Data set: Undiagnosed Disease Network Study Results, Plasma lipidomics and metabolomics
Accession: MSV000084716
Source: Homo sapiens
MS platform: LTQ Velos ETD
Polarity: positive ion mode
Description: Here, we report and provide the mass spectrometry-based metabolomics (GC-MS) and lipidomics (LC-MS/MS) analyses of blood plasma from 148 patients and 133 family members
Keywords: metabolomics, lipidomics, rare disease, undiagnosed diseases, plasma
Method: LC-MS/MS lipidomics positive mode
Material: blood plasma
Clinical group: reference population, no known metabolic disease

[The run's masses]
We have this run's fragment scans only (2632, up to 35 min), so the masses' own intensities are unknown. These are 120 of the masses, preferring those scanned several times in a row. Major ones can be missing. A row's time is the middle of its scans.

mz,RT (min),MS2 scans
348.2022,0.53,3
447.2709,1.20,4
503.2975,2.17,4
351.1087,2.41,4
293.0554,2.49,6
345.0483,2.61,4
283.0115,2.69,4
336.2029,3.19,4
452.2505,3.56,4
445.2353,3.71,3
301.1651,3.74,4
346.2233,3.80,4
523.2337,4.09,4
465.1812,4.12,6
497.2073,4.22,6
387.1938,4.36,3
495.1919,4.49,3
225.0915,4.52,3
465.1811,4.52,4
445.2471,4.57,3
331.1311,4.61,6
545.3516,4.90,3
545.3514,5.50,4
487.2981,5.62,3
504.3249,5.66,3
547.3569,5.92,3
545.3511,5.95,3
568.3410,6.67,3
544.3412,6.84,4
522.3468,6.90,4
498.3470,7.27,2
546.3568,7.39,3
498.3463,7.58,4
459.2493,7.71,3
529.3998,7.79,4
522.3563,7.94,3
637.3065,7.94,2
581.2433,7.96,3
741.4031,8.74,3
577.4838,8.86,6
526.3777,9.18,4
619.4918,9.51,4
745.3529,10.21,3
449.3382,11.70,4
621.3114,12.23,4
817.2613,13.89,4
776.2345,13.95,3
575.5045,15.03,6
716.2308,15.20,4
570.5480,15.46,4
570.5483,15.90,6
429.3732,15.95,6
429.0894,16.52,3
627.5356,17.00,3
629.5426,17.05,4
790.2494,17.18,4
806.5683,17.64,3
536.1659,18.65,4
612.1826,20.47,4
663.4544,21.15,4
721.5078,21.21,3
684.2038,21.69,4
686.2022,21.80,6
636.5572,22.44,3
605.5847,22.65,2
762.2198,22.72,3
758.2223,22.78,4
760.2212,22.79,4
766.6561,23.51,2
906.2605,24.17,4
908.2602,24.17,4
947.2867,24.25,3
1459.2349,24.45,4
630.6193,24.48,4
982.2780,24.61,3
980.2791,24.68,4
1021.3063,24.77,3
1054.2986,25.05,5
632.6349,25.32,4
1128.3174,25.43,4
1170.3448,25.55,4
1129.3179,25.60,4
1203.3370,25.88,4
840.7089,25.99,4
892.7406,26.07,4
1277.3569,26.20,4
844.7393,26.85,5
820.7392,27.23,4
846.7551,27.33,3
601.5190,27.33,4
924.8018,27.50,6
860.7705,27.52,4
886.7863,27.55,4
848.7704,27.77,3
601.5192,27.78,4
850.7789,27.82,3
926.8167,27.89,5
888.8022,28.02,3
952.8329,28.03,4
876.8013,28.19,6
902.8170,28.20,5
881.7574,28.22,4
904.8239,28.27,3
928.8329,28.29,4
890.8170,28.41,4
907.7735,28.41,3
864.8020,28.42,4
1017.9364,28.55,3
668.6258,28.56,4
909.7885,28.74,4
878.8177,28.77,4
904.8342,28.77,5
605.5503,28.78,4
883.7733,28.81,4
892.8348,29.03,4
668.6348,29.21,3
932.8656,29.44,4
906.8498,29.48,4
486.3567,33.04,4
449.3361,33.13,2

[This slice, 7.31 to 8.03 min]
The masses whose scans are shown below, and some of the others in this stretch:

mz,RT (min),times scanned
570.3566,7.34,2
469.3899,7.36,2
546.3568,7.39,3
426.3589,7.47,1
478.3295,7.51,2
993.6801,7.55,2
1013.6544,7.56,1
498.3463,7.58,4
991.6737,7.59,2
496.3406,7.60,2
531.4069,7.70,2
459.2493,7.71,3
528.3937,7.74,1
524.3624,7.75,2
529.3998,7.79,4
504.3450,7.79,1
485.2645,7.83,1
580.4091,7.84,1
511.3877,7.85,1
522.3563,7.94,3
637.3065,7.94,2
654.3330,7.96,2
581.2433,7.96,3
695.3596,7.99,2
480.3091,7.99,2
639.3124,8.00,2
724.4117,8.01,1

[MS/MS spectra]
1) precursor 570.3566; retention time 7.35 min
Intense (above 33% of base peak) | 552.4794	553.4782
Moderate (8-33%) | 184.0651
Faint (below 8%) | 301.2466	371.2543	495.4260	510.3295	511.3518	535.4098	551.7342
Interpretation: The ion is C30H53NO7P+. This scan alone may not settle the call. Some main peaks are unassigned, so the spectrum may be mixed.

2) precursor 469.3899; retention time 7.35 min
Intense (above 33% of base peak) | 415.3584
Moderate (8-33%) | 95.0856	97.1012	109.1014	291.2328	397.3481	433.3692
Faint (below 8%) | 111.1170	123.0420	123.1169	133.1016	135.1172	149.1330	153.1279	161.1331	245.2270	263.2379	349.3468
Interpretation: Ion C28H53O5+, likely [M+H]+ of C28H52O5; structure open. Estimated probability 0.71.
Peak assignments: 433.3692 C28H49O3+ loss of 2 H2O | 415.3584 C28H47O2+ loss of 3 H2O | 397.3481 C28H45O+ | 349.3468 C24H45O+ | 263.2379 C18H31O+ | 245.2270 C18H29+ | 161.1331 C12H17+ | 153.1279 C10H17O+ | 149.1330 C11H17+ | 135.1172 C10H15+ | 133.1016 C10H13+ | 123.1169 C9H15+ | 111.1170 C8H15+ | 109.1014 C8H13+ | 97.1012 C7H13+ | 95.0856 C7H11+

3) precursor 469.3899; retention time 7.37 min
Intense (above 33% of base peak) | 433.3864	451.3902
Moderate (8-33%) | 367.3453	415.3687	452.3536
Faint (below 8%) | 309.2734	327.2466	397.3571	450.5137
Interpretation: Tentative composition C28H53O5+. This scan alone may not settle the call.

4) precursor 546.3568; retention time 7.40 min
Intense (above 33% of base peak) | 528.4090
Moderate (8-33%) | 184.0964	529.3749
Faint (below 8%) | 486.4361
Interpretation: The ion is C28H53NO7P+. This scan alone may not settle the call. Some main peaks are unassigned, so the spectrum may be mixed.

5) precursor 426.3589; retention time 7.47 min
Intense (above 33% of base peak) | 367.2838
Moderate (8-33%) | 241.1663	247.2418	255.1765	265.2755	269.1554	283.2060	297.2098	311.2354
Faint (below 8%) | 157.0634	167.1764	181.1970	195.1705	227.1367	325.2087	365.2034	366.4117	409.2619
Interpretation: Tentative composition C25H48NO4+.

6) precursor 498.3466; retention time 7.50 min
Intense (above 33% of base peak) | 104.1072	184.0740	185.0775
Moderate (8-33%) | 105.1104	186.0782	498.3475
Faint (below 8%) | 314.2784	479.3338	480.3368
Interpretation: The ion is C24H51NO7P+. What was isolated is the M+2 isotope of that ion. Estimated probability 0.92.

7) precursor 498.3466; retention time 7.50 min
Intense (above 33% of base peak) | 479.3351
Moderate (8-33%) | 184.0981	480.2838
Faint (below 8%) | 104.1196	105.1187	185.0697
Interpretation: Tentative composition C24H51NO7P+. What was isolated is the M+2 isotope of that ion.

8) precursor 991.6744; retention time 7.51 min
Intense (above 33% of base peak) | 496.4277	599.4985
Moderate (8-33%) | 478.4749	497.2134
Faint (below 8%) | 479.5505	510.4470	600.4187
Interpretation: The ion is C48H101N2O14P2+. This scan alone may not settle the call. Estimated probability 0.95.
Peak assignments: 600.4187 C29H64NO7P2+ | 599.4985 C34H67N2O6+

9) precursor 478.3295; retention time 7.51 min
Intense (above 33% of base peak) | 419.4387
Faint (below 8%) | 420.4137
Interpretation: The ion is C24H49NO6P+. This scan alone may not settle the call.

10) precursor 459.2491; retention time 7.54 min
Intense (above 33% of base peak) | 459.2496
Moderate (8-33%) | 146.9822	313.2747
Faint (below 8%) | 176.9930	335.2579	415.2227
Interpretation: Tentatively C=COP(=O)(O)OCC(O)COC(=O)CCCCCCCCCCCCCCC or a related isomer (C21H41O7P, [M+Na]+). Estimated probability 0.51. Class: Glycerophospholipids.
Chance of each structure for C21H41O7P [M+Na]+: C=COP(=O)(O)OCC(O)COC(=O)CCCCCCCCCCCCCCC (0.25) | CCCCCCCCCCCCCCCC(=O)OCC(O)COP1(=O)OCCO1 (in silico) (0.10) | other (0.65)
Peak assignments: 459.2496 C21H41NaO7P+ (precursor) | 415.2227 C19H37NaO6P+ loss of C2H4O | 313.2747 C19H37O3+ | 146.9822 C2H5NaO4P+

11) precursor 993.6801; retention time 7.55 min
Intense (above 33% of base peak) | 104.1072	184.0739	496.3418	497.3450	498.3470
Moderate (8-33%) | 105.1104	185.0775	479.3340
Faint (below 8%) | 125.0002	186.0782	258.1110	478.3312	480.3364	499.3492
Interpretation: Tentative composition C48H101N2O14P2+. What was isolated is the M+2 isotope of that ion. Estimated probability 0.82.

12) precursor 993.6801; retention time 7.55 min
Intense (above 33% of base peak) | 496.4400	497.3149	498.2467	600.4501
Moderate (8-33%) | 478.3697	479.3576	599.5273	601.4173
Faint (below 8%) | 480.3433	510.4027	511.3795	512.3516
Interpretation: Tentative composition C48H101N2O14P2+. What was isolated is the M+2 isotope of that ion. Estimated probability 0.66.

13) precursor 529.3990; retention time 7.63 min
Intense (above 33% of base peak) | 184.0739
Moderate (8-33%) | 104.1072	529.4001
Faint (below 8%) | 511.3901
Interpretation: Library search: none. Ranked ion formulas (unconfirmed): C25H58N2O7P+ 0.71; C30H54N2NaO4+ 0.12. If C25H58N2O7P+: fragment formulas: 511.3901 C25H56N2O6P+, 184.0739 C5H15NO4P+, 104.1072 C5H14NO+.

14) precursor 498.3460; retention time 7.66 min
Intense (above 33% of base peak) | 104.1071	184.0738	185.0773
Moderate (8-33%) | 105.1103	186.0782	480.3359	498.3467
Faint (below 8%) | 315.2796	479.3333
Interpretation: Tentative composition C24H51NO7P+. What was isolated is the M+2 isotope of that ion. Estimated probability 0.70.

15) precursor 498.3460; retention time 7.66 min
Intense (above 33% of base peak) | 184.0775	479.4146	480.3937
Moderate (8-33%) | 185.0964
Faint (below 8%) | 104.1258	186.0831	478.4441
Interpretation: Tentative composition C27H48NO7+. This scan alone may not settle the call. Some main peaks are unassigned, so the spectrum may be mixed.

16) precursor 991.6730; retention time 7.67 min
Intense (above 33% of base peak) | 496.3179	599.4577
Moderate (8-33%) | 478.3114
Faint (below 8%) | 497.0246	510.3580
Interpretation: The ion is C48H101N2O14P2+. This scan alone may not settle the call. Estimated probability 0.93.
Peak assignments: 599.4577 C31H69O6P2+ | 496.3179 C27H47NO5P+ | 478.3114 C34H40NO+

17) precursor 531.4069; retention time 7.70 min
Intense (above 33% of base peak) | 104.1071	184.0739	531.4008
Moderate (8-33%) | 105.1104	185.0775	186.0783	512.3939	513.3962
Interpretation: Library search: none. No confident formula. Losses from the precursor: H2O to 513.3962. Low-mass fragments fit 104.1071 C5H14NO+. Often a marker: 104.1071 (choline); isomers are possible.

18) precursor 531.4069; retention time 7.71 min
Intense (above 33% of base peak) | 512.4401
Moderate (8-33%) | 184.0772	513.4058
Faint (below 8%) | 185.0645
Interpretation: Tentative composition C33H55O5+. This scan alone may not settle the call. Some main peaks are unassigned, so the spectrum may be mixed.

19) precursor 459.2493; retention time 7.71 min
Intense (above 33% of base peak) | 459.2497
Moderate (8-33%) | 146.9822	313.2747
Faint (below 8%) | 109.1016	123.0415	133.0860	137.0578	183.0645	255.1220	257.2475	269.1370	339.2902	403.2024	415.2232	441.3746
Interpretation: Tentatively C=COP(=O)(O)OCC(O)COC(=O)CCCCCCCCCCCCCCC or a related isomer (C21H41O7P, [M+Na]+). Estimated probability 0.50. Class: Glycerophospholipids.
Chance of each structure for C21H41O7P [M+Na]+: C=COP(=O)(O)OCC(O)COC(=O)CCCCCCCCCCCCCCC (0.25) | CCCCCCCCCCCCCCCC(=O)OCC(O)COP1(=O)OCCO1 (in silico) (0.10) | other (0.65)
Peak assignments: 459.2497 C21H41NaO7P+ (precursor) | 415.2232 C19H37NaO6P+ loss of C2H4O | 313.2747 C19H37O3+ | 146.9822 C2H5NaO4P+

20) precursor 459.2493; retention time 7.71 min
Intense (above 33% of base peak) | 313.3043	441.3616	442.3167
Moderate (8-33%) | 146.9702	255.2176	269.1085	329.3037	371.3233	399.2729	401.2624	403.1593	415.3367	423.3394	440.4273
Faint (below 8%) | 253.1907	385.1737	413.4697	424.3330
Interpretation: Tentative composition C21H41NaO7P+. This scan alone may not settle the call.

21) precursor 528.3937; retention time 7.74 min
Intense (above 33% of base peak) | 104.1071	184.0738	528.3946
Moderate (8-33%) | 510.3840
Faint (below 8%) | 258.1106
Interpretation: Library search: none. Ranked ion formulas (unconfirmed): C28H55N3O4P+ 0.11. Losses from the precursor: H2O to 510.3840. Low-mass fragments fit 104.1071 C5H14NO+. Often a marker: 104.1071 (choline); isomers are possible.

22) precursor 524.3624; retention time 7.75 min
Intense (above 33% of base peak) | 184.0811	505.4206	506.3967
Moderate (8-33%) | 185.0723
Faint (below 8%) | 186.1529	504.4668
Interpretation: The ion is C26H53NO7P+. What was isolated is the M+2 isotope of that ion.

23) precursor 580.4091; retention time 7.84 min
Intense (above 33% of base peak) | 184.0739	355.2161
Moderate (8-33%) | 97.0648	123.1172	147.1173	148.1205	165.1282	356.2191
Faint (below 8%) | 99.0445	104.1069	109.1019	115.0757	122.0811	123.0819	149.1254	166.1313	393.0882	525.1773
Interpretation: Tentative composition C28H59N3O7P+. This scan alone may not settle the call. Estimated probability 0.72.
Peak assignments: 184.0739 C5H15NO4P+ | 165.1282 C11H17O+ | 147.1173 C11H15+ | 123.1172 C9H15+ | 122.0811 C4H12NO3+ | 109.1019 C8H13+ | 104.1069 C5H14NO+ | 99.0445 C5H7O2+ | 97.0648 C6H9O+

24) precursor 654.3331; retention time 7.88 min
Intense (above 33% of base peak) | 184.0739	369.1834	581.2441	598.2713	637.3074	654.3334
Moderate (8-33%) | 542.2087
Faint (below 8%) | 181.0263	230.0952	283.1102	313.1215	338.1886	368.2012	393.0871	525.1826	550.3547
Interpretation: Tentative composition C33H54NO8P2+. This scan alone may not settle the call. Estimated probability 0.76.
Peak assignments: 654.3334 C33H54NO8P2+ (precursor) | 637.3074 C33H51O8P2+ loss of NH3 | 598.2713 C29H46NO8P2+ loss of C4H8 | 581.2441 C29H43O8P2+ loss of C4H11N | 542.2087 C25H38NO8P2+ | 525.1826 C25H35O8P2+ | 369.1834 C19H30O5P+ | 184.0739 C5H15NO4P+

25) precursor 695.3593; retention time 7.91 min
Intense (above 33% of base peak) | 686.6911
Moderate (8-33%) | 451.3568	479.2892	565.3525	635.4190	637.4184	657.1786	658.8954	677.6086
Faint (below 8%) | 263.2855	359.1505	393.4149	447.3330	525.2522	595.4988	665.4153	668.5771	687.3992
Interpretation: Tentative composition C35H57N2O8P2+. This ion alone may not settle the call. Some main peaks are unassigned, so the spectrum may be mixed.

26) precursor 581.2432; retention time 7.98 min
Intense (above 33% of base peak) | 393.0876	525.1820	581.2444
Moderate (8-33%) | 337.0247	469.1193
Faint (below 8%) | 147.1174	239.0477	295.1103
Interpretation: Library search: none. Ranked ion formulas (unconfirmed): C29H43O8P2+ 0.19; C23H42NaO15+ 0.11. Losses from the precursor: C4H8 to 525.1820. Low-mass fragments fit 147.1174 C11H15+.

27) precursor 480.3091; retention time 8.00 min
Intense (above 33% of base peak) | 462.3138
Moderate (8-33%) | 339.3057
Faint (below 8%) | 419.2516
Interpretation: Tentative composition C23H47NO7P+. Some main peaks are unassigned, so the spectrum may be mixed.

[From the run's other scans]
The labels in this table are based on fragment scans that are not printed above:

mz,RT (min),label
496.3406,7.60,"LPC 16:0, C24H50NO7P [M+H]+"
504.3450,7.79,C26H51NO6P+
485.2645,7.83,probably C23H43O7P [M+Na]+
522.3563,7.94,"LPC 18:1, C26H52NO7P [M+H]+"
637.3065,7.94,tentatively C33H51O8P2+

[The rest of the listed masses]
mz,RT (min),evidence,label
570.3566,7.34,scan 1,probably C30H53NO7P+ (the spectrum may be mixed)
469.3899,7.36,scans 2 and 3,probably C28H52O5 [M+H]+
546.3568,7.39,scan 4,probably C28H53NO7P+ (the spectrum may be mixed)
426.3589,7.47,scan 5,tentatively C25H48NO4+
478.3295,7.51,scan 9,probably C24H49NO6P+
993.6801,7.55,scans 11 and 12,perhaps an isotope peak of C48H101N2O14P2+
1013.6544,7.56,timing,probably [2M+Na]+ of the molecule that gives 496.3406 (LPC 16:0)
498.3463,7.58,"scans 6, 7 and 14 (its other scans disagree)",perhaps an isotope peak of C24H51NO7P+
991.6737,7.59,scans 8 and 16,probably C48H101N2O14P2+
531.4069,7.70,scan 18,tentatively C33H55O5+ (the spectrum may be mixed)
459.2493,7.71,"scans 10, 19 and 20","tentatively C=COP(=O)(O)OCC(O)COC(=O)CCCCCCCCCCCCCCC or an isomer, C21H41O7P [M+Na]+"
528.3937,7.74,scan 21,unknown
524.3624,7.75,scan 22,perhaps an isotope peak of C26H53NO7P+
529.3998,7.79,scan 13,unknown
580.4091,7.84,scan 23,tentatively C28H59N3O7P+
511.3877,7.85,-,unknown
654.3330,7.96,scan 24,tentatively C33H54NO8P2+
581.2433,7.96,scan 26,unknown
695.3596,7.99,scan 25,tentatively C35H57N2O8P2+ (the spectrum may be mixed)
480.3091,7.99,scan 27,tentatively C23H47NO7P+ (the spectrum may be mixed)
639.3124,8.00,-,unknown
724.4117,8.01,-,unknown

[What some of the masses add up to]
- At 7.60 min, 2 masses probably come from one molecule, LPC 16:0 (C24H50NO7P): 496.3406 [M+H]+ and 1013.6544 [2M+Na]+.